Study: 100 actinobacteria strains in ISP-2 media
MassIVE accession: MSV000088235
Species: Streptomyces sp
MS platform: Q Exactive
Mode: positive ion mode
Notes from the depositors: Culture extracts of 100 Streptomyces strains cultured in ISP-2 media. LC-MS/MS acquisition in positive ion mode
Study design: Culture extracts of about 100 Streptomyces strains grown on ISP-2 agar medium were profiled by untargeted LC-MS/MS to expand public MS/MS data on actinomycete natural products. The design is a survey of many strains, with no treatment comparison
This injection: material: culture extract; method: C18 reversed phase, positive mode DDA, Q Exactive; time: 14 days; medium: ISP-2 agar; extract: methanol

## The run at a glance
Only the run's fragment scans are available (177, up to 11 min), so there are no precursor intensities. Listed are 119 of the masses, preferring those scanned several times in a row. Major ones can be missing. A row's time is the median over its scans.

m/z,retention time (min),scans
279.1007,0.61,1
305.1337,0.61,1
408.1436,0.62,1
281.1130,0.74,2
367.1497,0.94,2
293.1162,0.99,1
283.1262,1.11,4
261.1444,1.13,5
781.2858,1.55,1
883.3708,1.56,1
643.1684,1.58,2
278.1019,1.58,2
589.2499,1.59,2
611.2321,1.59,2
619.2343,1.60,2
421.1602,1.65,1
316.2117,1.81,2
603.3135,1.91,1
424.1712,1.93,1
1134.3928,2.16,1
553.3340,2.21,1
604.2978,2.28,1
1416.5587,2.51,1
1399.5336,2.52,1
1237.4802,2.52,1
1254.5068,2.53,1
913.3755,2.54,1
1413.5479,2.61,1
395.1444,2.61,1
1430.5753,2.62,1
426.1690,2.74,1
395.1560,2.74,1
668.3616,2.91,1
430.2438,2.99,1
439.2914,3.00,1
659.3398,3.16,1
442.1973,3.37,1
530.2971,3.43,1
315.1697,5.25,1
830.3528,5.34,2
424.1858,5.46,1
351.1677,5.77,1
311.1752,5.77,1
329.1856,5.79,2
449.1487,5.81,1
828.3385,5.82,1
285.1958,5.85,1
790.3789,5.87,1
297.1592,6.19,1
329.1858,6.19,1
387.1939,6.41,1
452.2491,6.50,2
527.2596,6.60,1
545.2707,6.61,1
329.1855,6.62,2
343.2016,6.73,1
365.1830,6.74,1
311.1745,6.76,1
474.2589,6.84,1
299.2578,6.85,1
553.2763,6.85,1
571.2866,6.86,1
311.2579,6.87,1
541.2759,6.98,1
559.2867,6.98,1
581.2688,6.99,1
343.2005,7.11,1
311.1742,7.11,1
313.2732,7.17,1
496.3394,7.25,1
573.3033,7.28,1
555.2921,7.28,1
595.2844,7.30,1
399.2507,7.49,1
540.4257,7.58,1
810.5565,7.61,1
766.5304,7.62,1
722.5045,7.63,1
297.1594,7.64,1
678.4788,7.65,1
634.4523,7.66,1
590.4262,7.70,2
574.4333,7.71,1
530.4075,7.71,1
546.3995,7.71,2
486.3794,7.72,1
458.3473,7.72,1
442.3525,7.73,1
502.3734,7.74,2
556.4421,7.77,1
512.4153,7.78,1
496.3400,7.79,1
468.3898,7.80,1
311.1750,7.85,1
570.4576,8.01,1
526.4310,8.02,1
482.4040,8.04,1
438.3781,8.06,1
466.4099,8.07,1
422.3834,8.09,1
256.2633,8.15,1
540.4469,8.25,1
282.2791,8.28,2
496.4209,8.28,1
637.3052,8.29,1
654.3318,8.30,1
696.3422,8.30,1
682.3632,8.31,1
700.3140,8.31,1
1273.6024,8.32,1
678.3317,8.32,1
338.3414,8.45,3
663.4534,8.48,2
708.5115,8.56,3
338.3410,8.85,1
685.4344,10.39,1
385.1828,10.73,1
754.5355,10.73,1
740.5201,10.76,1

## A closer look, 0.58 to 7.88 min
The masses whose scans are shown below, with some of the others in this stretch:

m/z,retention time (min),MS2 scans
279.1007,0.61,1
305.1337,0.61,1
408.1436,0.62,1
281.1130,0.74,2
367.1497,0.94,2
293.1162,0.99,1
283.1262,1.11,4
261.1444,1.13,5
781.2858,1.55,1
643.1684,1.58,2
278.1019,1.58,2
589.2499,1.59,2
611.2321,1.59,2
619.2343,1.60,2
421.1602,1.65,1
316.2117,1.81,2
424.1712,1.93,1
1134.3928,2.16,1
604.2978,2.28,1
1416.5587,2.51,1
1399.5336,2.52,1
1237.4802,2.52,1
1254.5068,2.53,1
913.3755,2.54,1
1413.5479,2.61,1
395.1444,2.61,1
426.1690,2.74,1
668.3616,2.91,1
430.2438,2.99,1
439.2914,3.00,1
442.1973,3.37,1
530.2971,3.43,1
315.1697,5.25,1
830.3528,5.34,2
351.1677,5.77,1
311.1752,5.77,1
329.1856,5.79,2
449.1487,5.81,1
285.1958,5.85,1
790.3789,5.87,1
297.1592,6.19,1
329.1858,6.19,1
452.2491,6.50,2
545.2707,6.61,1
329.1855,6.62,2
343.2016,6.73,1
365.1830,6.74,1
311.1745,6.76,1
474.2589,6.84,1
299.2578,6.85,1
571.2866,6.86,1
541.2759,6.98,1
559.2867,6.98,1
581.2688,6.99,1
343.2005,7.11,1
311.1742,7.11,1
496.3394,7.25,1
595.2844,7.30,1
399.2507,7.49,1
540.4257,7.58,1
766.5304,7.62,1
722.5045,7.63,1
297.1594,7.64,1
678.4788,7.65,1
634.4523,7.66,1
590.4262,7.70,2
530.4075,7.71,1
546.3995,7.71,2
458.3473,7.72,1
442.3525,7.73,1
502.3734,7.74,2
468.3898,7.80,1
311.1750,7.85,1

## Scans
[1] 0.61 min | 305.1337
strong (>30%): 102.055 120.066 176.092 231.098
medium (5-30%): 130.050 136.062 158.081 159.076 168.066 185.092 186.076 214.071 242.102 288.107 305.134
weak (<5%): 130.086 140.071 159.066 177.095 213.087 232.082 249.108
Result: Ion C12H21N2O7+, likely [M+H]+ of C12H20N2O7; structure open. Class: Carboxylic acids and derivatives.
Peak formulas, by exact mass:
- 102.055 C4H8NO2+
- 120.066 C4H10NO3+
- 130.050 C5H8NO3+
- 158.081 C7H12NO3+
- 159.076 C6H11N2O3+
- 168.066 C8H10NO3+
- 176.092 C7H14NO4+
- 185.092 C8H13N2O3+
- 186.076 C8H12NO4+
- 214.071 C9H12NO5+ (C3H9NO2 lost)
- 231.098 C9H15N2O5+ (C3H6O2 lost)
- 242.102 C11H16NO5+ (CH5NO2 lost)
- 288.107 C12H18NO7+ (NH3 lost)
- 305.134 precursor
Structure candidates for C12H20N2O7 [M+H]+, most likely first:
- 0.13 CCC(=O)OC(C)C(NC(=O)CCC(N)C(=O)O)C(=O)O (in silico)
- 0.87 none of these

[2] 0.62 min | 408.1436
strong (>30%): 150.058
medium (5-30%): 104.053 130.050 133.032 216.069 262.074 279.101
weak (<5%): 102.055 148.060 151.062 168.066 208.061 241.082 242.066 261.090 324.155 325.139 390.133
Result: Tentatively gamma-Glutamyl-gamma-glutamyl-methionine, CSCCC(NC(=O)CCC(NC(=O)CCC(N)C(=O)O)C(=O)O)C(=O)O (C15H25N3O8S, [M+H]+).
Peak formulas, by exact mass:
- 104.053 C4H10NS+
- 130.050 C5H8NO3+
- 133.032 C5H9O2S+
- 150.058 C5H12NO2S+
- 216.069 C9H14NO3S+
- 241.082 C10H13N2O5+
- 262.074 C10H16NO5S+
- 279.101 C10H19N2O5S+
Structure candidates for C15H25N3O8S [M+H]+, most likely first:
- 0.51 gamma-Glutamyl-gamma-glutamyl-methionine, CSCCC(NC(=O)CCC(NC(=O)CCC(N)C(=O)O)C(=O)O)C(=O)O
- 0.49 none of these

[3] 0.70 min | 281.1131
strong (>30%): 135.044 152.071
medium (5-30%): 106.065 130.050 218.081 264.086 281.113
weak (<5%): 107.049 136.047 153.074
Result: Ion C13H17N2O5+, likely [M+H]+ of C13H16N2O5; structure open.
Peak formulas, by exact mass:
- 106.065 C7H8N+
- 107.049 C7H7O+
- 130.050 C5H8NO3+
- 135.044 C8H7O2+
- 152.071 C8H10NO2+
- 218.081 C12H12NO3+ (CH5NO2 lost)
- 264.086 C13H14NO5+ (NH3 lost)
- 281.113 precursor
Structure candidates for C13H16N2O5 [M+H]+, most likely first:
- 0.20 NC(CCC(=O)NC(C(=O)O)c1ccccc1)C(=O)O (in silico)
- 0.80 none of these

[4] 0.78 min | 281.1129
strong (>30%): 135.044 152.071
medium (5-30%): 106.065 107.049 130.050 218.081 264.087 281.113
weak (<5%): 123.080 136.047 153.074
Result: Ion C13H17N2O5+, likely [M+H]+ of C13H16N2O5; structure open.
Peak formulas, by exact mass:
- 106.065 C7H8N+
- 107.049 C7H7O+
- 130.050 C5H8NO3+
- 135.044 C8H7O2+
- 152.071 C8H10NO2+
- 218.081 C12H12NO3+ (CH5NO2 lost)
- 264.087 C13H14NO5+ (NH3 lost)
- 281.113 precursor
Structure candidates for C13H16N2O5 [M+H]+, most likely first:
- 0.20 NC(CCC(=O)NC(C(=O)O)c1ccccc1)C(=O)O (in silico)
- 0.80 none of these

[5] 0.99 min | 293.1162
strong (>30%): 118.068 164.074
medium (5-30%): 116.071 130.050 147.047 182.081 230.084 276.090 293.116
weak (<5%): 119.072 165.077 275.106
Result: Ion C11H21N2O5S+, likely [M+H]+ of C11H20N2O5S; structure open. Class: Carboxylic acids and derivatives.
Peak formulas, by exact mass:
- 116.071 C5H10NO2+
- 118.068 C5H12NS+
- 130.050 C5H8NO3+
- 147.047 C6H11O2S+
- 164.074 C6H14NO2S+
- 182.081 C9H12NO3+
- 230.084 C10H16NO3S+ (CH5NO2 lost)
- 276.090 C11H18NO5S+ (NH3 lost)
- 293.116 precursor
Structure candidates for C11H20N2O5S [M+H]+, most likely first:
- 0.21 CSCCCC(NC(=O)CCC(N)C(=O)O)C(=O)O (in silico)
- 0.79 none of these

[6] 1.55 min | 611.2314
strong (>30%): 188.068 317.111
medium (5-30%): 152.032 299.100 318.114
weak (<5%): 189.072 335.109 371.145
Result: Ion formula C28H36N4NaO10+; adduct and structure open.
Peak formulas, by exact mass:
- 152.032 C5H7NNaO3+
- 188.068 C9H11NNaO2+
- 299.100 C14H16N2NaO4+

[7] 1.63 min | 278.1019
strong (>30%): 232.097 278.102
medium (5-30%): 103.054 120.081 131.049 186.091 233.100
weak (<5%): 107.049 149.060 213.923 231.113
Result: Ion formula C14H16NO5+; adduct and structure open.
Peak formulas, by exact mass:
- 103.054 C8H7+
- 120.081 C8H10N+
- 131.049 C9H7O+
- 149.060 C9H9O2+
- 186.091 C12H12NO+ (C2H4O4 lost)
- 232.097 C13H14NO3+ (CH2O2 lost)
- 278.102 precursor

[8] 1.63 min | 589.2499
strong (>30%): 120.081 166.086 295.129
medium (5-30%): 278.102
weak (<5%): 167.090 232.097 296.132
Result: Ion formula C28H37N4O10+; adduct and structure open. Class: Carboxylic acids and derivatives.
Peak formulas, by exact mass:
- 120.081 C8H10N+
- 166.086 C9H12NO2+
- 232.097 C13H14NO3+
- 278.102 C14H16NO5+
- 295.129 C14H19N2O5+

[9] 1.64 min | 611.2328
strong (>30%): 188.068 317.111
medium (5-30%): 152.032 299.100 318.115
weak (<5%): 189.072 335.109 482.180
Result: Ion formula C28H36N4NaO10+; adduct and structure open.
Peak formulas, by exact mass:
- 152.032 C5H7NNaO3+
- 188.068 C9H11NNaO2+
- 299.100 C14H16N2NaO4+

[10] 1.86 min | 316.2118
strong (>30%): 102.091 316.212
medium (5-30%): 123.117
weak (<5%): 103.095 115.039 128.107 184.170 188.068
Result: Ion C16H30NO5+, likely [M+H]+ of C16H29NO5; structure open.
Peak formulas, by exact mass:
- 102.091 C5H12NO+
- 123.117 C9H15+
- 316.212 precursor
Structure candidates for C16H29NO5 [M+H]+, most likely first:
- 0.11 COC(=O)CCC(=O)OCCN1C(C)(C)CC(O)CC1(C)C
- 0.03 CC1(C)CC(OC(=O)CCCC(=O)O)CC(C)(C)N1CCO (in silico)
- 0.03 COC(=O)CCC(=O)OC1CC(C)(C)N(CCO)C(C)(C)C1 (in silico)
- 0.83 none of these

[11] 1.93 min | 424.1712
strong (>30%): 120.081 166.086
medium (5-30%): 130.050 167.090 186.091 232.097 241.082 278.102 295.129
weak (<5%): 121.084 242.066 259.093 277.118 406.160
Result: Ion C19H26N3O8+, likely [M+H]+ of C19H25N3O8; structure open.
Peak formulas, by exact mass:
- 120.081 C8H10N+
- 130.050 C5H8NO3+
- 166.086 C9H12NO2+
- 186.091 C12H12NO+
- 232.097 C13H14NO3+
- 241.082 C10H13N2O5+
- 278.102 C14H16NO5+
- 295.129 C14H19N2O5+
Structure candidates for C19H25N3O8 [M+H]+, most likely first:
- 0.16 NC(CCC(=O)NC(CCC(=O)NC(Cc1ccccc1)C(=O)O)C(=O)O)C(=O)O (in silico)
- 0.03 NC(CCC(=O)NC(CCC(=O)O)C(=O)NC(Cc1ccccc1)C(=O)O)C(=O)O (in silico)
- 0.81 none of these

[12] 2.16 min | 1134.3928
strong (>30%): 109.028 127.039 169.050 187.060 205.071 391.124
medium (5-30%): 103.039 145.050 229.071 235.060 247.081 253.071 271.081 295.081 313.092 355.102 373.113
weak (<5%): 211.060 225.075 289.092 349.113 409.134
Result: Fragments with one fitting formula: 109.028 C6H5O2+, 103.039 C4H7O3+.

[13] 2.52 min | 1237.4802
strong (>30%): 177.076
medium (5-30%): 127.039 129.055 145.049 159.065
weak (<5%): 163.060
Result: Ion C54H74N10NaO22+, likely [2M+Na]+ of C27H37N5O11; structure open. This ion alone may not settle the call.
Peak formulas, by exact mass:
- 127.039 C6H7O3+
- 129.055 C6H9O3+
- 145.049 C6H9O4+
- 159.065 C7H11O4+
- 177.076 C7H13O5+

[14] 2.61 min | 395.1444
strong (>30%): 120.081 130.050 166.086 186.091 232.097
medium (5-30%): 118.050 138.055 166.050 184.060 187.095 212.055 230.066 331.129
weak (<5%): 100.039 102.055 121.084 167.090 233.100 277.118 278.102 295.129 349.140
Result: Ion C18H23N2O8+, likely [M+H]+ of C18H22N2O8; structure open.
Peak formulas, by exact mass:
- 118.050 C4H8NO3+
- 120.081 C8H10N+
- 130.050 C5H8NO3+
- 138.055 C7H8NO2+
- 166.050 C8H8NO3+
- 166.086 C9H12NO2+
- 184.060 C8H10NO4+
- 186.091 C12H12NO+
- 212.055 C9H10NO5+
- 230.066 C9H12NO6+
- 232.097 C13H14NO3+
- 331.129 C17H19N2O5+ (CH2O2 + H2O lost)
- 349.140 C17H21N2O6+ (CH2O2 lost)
Structure candidates for C18H22N2O8 [M+H]+, most likely first:
- 0.16 O=C(O)CCC(=O)NC(CCC(=O)NC(Cc1ccccc1)C(=O)O)C(=O)O (in silico)
- 0.84 none of these

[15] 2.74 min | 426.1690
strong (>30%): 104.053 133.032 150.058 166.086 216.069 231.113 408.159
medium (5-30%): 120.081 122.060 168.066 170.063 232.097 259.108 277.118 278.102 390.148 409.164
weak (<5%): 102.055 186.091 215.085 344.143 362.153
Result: Ion C19H28N3O6S+, likely [M+H]+ of C19H27N3O6S; structure open. Class: Carboxylic acids and derivatives.
Peak formulas, by exact mass:
- 104.053 C4H10NS+
- 120.081 C8H10N+
- 122.060 C7H8NO+
- 133.032 C5H9O2S+
- 150.058 C5H12NO2S+
- 166.086 C9H12NO2+
- 168.066 C8H10NO3+
- 170.063 C8H12NOS+
- 186.091 C12H12NO+
- 216.069 C9H14NO3S+
- 231.113 C13H15N2O2+
- 232.097 C13H14NO3+
- 259.108 C14H15N2O3+
- 277.118 C14H17N2O4+
- 278.102 C14H16NO5+
- 362.153 C18H24N3O3S+ (CH2O2 + H2O lost)
- 390.148 C19H24N3O4S+ (2 H2O lost)
- 408.159 C19H26N3O5S+ (H2O lost)
Structure candidates for C19H27N3O6S [M+H]+, most likely first:
- 0.21 CSCCC(NC(=O)CCC(N)C(=O)NC(Cc1ccccc1)C(=O)O)C(=O)O (in silico)
- 0.79 none of these

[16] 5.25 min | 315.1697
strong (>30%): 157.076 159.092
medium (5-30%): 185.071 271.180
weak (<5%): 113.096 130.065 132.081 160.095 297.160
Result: Ion C18H23N2O3+, likely [M+H]+ of C18H22N2O3; structure open.
Peak formulas, by exact mass:
- 132.081 C9H10N+
- 157.076 C10H9N2+
- 159.092 C10H11N2+
- 185.071 C11H9N2O+
- 271.180 C17H23N2O+ (CO2 lost)
- 297.160 C18H21N2O2+ (H2O lost)

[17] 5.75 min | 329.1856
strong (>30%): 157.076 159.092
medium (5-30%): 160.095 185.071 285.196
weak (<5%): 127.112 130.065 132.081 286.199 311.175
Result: Ion C19H25N2O3+, likely [M+H]+ of C19H24N2O3; structure open.
Peak formulas, by exact mass:
- 132.081 C9H10N+
- 157.076 C10H9N2+
- 159.092 C10H11N2+
- 185.071 C11H9N2O+
- 285.196 C18H25N2O+ (CO2 lost)

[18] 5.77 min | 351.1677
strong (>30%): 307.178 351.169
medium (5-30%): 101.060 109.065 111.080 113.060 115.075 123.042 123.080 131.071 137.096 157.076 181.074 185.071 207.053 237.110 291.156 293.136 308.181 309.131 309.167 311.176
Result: Appears at about the same time as scan 17, and the two masses fit one molecule, C19H24N2O3, as [M+H]+ there and [M+Na]+ here. So this ion is probably C19H24N2NaO3+.
Peak formulas, by exact mass:
- 101.060 C5H9O2+
- 109.065 C7H9O+
- 111.080 C7H11O+
- 113.060 C6H9O2+
- 115.075 C6H11O2+
- 123.042 C5H8NaO2+
- 123.080 C8H11O+
- 131.071 C6H11O3+
- 137.096 C9H13O+
- 157.076 C10H9N2+
- 181.074 C10H10N2Na+
- 185.071 C11H9N2O+
- 207.053 C11H8N2NaO+
- 307.178 C18H24N2NaO+ (CO2 lost)
- 311.176 C19H23N2O2+ (HNaO lost)
- 351.169 precursor

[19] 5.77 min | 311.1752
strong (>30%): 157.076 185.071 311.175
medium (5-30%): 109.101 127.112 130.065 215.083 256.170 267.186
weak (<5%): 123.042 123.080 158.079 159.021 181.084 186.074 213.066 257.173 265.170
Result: Comes out with scan 17, and together they fit one molecule, C19H24N2O3, as [M+H]+ there and [M+H-H2O]+ here. So this ion is probably C19H23N2O2+.
Peak formulas, by exact mass:
- 109.101 C8H13+
- 127.112 C8H15O+
- 130.065 C9H8N+
- 157.076 C10H9N2+
- 185.071 C11H9N2O+
- 256.170 C17H22NO+ (C2HNO lost)
- 265.170 C18H21N2+ (CH2O2 lost)
- 267.186 C18H23N2+ (CO2 lost)
- 311.175 precursor

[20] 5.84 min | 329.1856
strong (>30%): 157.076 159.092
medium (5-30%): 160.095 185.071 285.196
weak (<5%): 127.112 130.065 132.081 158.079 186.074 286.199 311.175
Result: Ion C19H25N2O3+, likely [M+H]+ of C19H24N2O3; structure open.
Peak formulas, by exact mass:
- 157.076 C10H9N2+
- 159.092 C10H11N2+
- 185.071 C11H9N2O+
- 285.196 C18H25N2O+ (CO2 lost)

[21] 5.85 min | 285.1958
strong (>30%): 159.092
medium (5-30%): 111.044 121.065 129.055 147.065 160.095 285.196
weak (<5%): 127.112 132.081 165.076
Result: Ion formula C18H25N2O+; adduct and structure open.
Peak formulas, by exact mass:
- 121.065 C8H9O+
- 132.081 C9H10N+
- 159.092 C10H11N2+
- 285.196 precursor

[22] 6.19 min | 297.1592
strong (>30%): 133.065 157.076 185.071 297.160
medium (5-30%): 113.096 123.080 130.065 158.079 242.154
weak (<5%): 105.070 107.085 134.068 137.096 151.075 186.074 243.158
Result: Ion formula C18H21N2O2+; adduct and structure open.
Peak formulas, by exact mass:
- 113.096 C7H13O+
- 123.080 C8H11O+
- 130.065 C9H8N+
- 133.065 C9H9O+
- 157.076 C10H9N2+
- 185.071 C11H9N2O+
- 242.154 C16H20NO+ (C2HNO lost)
- 297.160 precursor

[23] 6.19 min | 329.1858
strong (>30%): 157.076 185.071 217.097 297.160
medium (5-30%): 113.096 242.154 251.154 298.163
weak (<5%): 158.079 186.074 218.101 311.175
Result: Ion C19H25N2O3+, likely [M+H]+ of C19H24N2O3; structure open.
Peak formulas, by exact mass:
- 113.096 C7H13O+
- 157.076 C10H9N2+
- 185.071 C11H9N2O+
- 217.097 C12H13N2O2+
- 242.154 C16H20NO+ (C3H5NO2 lost)
- 251.154 C17H19N2+ (C2H6O3 lost)
- 297.160 C18H21N2O2+ (CH4O lost)
Structure candidates for C19H24N2O3 [M+H]+, most likely first:
- 0.11 CCCCCCC(=O)NC(=Cc1c[nH]c2ccccc12)C(=O)OC (in silico)
- 0.89 none of these

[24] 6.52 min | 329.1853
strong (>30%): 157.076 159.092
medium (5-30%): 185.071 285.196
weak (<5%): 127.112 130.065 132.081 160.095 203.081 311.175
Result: Ion C19H25N2O3+, likely [M+H]+ of C19H24N2O3; structure open.
Peak formulas, by exact mass:
- 132.081 C9H10N+
- 157.076 C10H9N2+
- 159.092 C10H11N2+
- 185.071 C11H9N2O+
- 285.196 C18H25N2O+ (CO2 lost)

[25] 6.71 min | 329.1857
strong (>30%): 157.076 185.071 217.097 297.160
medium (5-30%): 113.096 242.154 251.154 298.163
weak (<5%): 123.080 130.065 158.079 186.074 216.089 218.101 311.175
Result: Ion C19H25N2O3+, likely [M+H]+ of C19H24N2O3; structure open.
Peak formulas, by exact mass:
- 113.096 C7H13O+
- 157.076 C10H9N2+
- 185.071 C11H9N2O+
- 217.097 C12H13N2O2+
- 242.154 C16H20NO+ (C3H5NO2 lost)
- 251.154 C17H19N2+ (C2H6O3 lost)
- 297.160 C18H21N2O2+ (CH4O lost)
Structure candidates for C19H24N2O3 [M+H]+, most likely first:
- 0.11 CCCCCCC(=O)NC(=Cc1c[nH]c2ccccc12)C(=O)OC (in silico)
- 0.89 none of these

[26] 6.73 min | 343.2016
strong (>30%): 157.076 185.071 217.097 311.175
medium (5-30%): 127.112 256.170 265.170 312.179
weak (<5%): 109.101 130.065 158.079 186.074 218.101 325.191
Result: Ion C20H27N2O3+, likely [M+H]+ of C20H26N2O3; structure open.
Peak formulas, by exact mass:
- 127.112 C8H15O+
- 157.076 C10H9N2+
- 185.071 C11H9N2O+
- 217.097 C12H13N2O2+
- 256.170 C17H22NO+ (C3H5NO2 lost)
- 265.170 C18H21N2+ (C2H6O3 lost)
- 311.175 C19H23N2O2+ (CH4O lost)

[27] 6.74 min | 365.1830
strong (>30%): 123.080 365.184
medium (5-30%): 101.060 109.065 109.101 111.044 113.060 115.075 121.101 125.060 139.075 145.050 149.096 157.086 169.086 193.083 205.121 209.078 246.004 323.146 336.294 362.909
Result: Comes out with scan 26, and the two masses fit one molecule, C20H26N2O3, as [M+H]+ there and [M+Na]+ here. That would make the ion C20H26N2NaO3+.
Peak formulas, by exact mass:
- 101.060 C5H9O2+
- 109.065 C7H9O+
- 109.101 C8H13+
- 111.044 C6H7O2+
- 113.060 C6H9O2+
- 115.075 C6H11O2+
- 121.101 C9H13+
- 123.080 C8H11O+
- 125.060 C7H9O2+
- 139.075 C8H11O2+
- 145.050 C7H8NNaO+•
- 149.096 C10H13O+
- 157.086 C8H13O3+
- 169.086 C9H13O3+
- 193.083 C9H14NaO3+
- 205.121 C11H18NaO2+
- 365.184 precursor

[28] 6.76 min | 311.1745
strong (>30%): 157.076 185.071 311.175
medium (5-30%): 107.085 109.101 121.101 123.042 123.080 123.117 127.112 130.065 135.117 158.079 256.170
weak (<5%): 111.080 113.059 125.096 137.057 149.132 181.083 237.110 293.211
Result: Ion formula probably C19H23N2O2+. This ion alone may not settle the call.
Peak formulas, by exact mass:
- 107.085 C8H11+
- 109.101 C8H13+
- 121.101 C9H13+
- 123.080 C8H11O+
- 123.117 C9H15+
- 127.112 C8H15O+
- 130.065 C9H8N+
- 135.117 C10H15+
- 149.132 C11H17+
- 157.076 C10H9N2+
- 185.071 C11H9N2O+
- 256.170 C17H22NO+ (C2HNO lost)
- 311.175 precursor

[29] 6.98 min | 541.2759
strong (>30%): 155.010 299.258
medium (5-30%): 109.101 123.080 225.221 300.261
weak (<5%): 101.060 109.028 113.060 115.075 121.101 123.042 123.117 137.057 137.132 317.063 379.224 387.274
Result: Ion formula C24H46O11P+; adduct and structure open. This ion alone may not settle the call.
Peak formulas, by exact mass:
- 109.101 C8H13+
- 123.080 C8H11O+
- 123.117 C9H15+
- 155.010 C3H8O5P+
- 225.221 C15H29O+
- 299.258 C18H35O3+

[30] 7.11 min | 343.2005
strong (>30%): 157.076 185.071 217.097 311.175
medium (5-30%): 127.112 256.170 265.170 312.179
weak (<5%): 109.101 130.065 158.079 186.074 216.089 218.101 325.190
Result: Ion C20H27N2O3+, likely [M+H]+ of C20H26N2O3; structure open.
Peak formulas, by exact mass:
- 127.112 C8H15O+
- 157.076 C10H9N2+
- 185.071 C11H9N2O+
- 217.097 C12H13N2O2+
- 256.170 C17H22NO+ (C3H5NO2 lost)
- 265.170 C18H21N2+ (C2H6O3 lost)
- 311.175 C19H23N2O2+ (CH4O lost)

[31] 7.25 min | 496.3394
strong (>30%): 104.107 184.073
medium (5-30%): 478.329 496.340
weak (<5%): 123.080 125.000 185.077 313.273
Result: Fragments are those of a lysophosphatidylcholine. Mass fits LPC 16:0, C24H50NO7P, as [M+H]+.
Peak formulas, by exact mass:
- 104.107 C5H14NO+
- 184.073 C5H15NO4P+
- 478.329 C24H49NO6P+ (H2O lost)
- 496.340 precursor

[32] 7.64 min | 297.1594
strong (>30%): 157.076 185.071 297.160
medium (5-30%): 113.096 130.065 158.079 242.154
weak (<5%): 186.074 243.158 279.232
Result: Ion formula C18H21N2O2+; adduct and structure open.
Peak formulas, by exact mass:
- 113.096 C7H13O+
- 130.065 C9H8N+
- 157.076 C10H9N2+
- 185.071 C11H9N2O+
- 242.154 C16H20NO+ (C2HNO lost)
- 297.160 precursor

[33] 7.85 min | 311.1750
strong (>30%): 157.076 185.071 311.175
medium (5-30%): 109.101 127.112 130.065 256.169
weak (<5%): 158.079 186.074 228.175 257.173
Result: Formula C19H22N2O2 ([M+H]+), rings plus double bonds: 10. No structure assigned.
Peak formulas, by exact mass:
- 109.101 C8H13+
- 127.112 C8H15O+
- 130.065 C9H8N+
- 157.076 C10H9N2+
- 185.071 C11H9N2O+
- 256.169 C17H22NO+ (C2HNO lost)
- 311.175 precursor

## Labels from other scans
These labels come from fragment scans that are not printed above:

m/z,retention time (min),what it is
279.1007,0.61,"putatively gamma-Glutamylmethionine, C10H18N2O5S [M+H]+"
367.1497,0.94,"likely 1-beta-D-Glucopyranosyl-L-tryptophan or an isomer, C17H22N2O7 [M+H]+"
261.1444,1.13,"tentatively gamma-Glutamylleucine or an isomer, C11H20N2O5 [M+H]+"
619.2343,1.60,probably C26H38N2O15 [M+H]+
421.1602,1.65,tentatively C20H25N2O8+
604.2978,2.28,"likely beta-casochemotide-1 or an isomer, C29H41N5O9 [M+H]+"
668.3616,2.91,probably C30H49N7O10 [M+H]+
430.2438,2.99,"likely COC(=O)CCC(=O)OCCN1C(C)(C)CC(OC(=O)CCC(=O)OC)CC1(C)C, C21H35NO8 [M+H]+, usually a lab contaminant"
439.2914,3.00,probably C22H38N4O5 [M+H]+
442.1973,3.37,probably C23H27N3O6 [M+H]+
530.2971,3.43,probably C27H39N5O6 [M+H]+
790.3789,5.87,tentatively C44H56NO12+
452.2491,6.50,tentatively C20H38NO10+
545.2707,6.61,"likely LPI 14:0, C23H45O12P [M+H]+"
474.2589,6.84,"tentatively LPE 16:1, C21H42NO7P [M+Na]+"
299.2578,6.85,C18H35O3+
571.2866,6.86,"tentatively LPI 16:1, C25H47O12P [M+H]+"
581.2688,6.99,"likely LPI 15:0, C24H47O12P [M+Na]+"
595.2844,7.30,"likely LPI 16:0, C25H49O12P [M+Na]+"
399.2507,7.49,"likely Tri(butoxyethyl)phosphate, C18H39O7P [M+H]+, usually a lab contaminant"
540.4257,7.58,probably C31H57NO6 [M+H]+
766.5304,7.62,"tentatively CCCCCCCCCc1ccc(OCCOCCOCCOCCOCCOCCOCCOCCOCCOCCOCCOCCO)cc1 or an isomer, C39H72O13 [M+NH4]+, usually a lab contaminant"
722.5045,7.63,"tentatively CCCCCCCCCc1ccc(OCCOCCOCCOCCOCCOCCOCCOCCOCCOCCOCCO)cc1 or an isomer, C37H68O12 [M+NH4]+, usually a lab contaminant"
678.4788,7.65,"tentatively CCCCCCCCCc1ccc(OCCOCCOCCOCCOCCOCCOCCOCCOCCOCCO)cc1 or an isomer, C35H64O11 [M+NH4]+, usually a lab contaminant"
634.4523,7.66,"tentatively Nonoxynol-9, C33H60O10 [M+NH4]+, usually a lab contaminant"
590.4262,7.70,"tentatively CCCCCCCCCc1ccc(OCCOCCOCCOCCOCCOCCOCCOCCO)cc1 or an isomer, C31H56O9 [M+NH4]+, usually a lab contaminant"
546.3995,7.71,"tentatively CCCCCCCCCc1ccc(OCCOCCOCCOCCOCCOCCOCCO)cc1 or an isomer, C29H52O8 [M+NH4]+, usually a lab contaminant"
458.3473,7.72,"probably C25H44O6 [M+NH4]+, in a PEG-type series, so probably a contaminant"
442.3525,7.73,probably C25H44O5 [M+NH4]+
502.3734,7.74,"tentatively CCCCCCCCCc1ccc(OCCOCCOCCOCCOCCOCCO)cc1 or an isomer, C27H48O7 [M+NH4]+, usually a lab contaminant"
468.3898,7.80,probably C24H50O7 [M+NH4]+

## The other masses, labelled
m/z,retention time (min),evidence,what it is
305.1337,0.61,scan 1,probably C12H20N2O7 [M+H]+
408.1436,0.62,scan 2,"tentatively gamma-Glutamyl-gamma-glutamyl-methionine, C15H25N3O8S [M+H]+"
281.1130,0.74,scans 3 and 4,probably C13H16N2O5 [M+H]+
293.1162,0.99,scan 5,probably C11H20N2O5S [M+H]+
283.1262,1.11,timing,probably [M+Na]+ of the molecule that gives 261.1444 (tentatively gamma-Glutamylleucine or an isomer)
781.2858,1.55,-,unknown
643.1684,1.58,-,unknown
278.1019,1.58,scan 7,C14H16NO5+
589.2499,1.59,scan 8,C28H37N4O10+
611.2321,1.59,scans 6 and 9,C28H36N4NaO10+
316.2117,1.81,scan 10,probably C16H29NO5 [M+H]+
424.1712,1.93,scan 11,probably C19H25N3O8 [M+H]+
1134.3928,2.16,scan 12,unknown
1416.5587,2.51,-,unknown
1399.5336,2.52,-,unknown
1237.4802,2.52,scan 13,probably C27H37N5O11 [2M+Na]+
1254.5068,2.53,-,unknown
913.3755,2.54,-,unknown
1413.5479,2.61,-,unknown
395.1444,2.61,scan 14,probably C18H22N2O8 [M+H]+
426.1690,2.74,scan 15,probably C19H27N3O6S [M+H]+
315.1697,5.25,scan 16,probably C18H22N2O3 [M+H]+
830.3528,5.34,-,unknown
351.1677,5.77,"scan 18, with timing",probably [M+Na]+ of the molecule that gives 329.1856 (C19H24N2O3)
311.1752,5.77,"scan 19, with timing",probably [M+H-H2O]+ of the molecule that gives 329.1856 (C19H24N2O3)
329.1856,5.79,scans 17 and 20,probably C19H24N2O3 [M+H]+
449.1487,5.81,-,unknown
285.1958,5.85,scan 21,C18H25N2O+
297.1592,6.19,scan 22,C18H21N2O2+
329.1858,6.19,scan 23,probably C19H24N2O3 [M+H]+
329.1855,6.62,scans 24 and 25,probably C19H24N2O3 [M+H]+
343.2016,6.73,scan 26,probably C20H26N2O3 [M+H]+
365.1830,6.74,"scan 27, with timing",probably [M+Na]+ of the molecule that gives 343.2016 (C20H26N2O3)
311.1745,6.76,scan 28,tentatively C19H23N2O2+
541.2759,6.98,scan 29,probably C24H46O11P+
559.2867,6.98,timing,probably [M+H]+ of the molecule that gives 581.2688 (likely LPI 15:0)
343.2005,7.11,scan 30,probably C20H26N2O3 [M+H]+
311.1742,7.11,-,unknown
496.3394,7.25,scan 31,"LPC 16:0, C24H50NO7P [M+H]+"
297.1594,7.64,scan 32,C18H21N2O2+
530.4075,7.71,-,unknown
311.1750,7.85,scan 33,probably C19H22N2O2 [M+H]+

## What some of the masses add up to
- At 1.13 min, 2 masses probably come from one molecule, tentatively gamma-Glutamylleucine or an isomer (C11H20N2O5): 261.1444 [M+H]+ and 283.1262 [M+Na]+.
- At 5.79 min, 3 masses probably come from one molecule, C19H24N2O3: 329.1856 [M+H]+, 351.1677 [M+Na]+ and 311.1752 [M+H-H2O]+.
- At 6.73 min, 2 masses probably come from one molecule, C20H26N2O3: 343.2016 [M+H]+ and 365.1830 [M+Na]+.
- At 6.99 min, 2 masses probably come from one molecule, likely LPI 15:0 (C24H47O12P): 581.2688 [M+Na]+ and 559.2867 [M+H]+.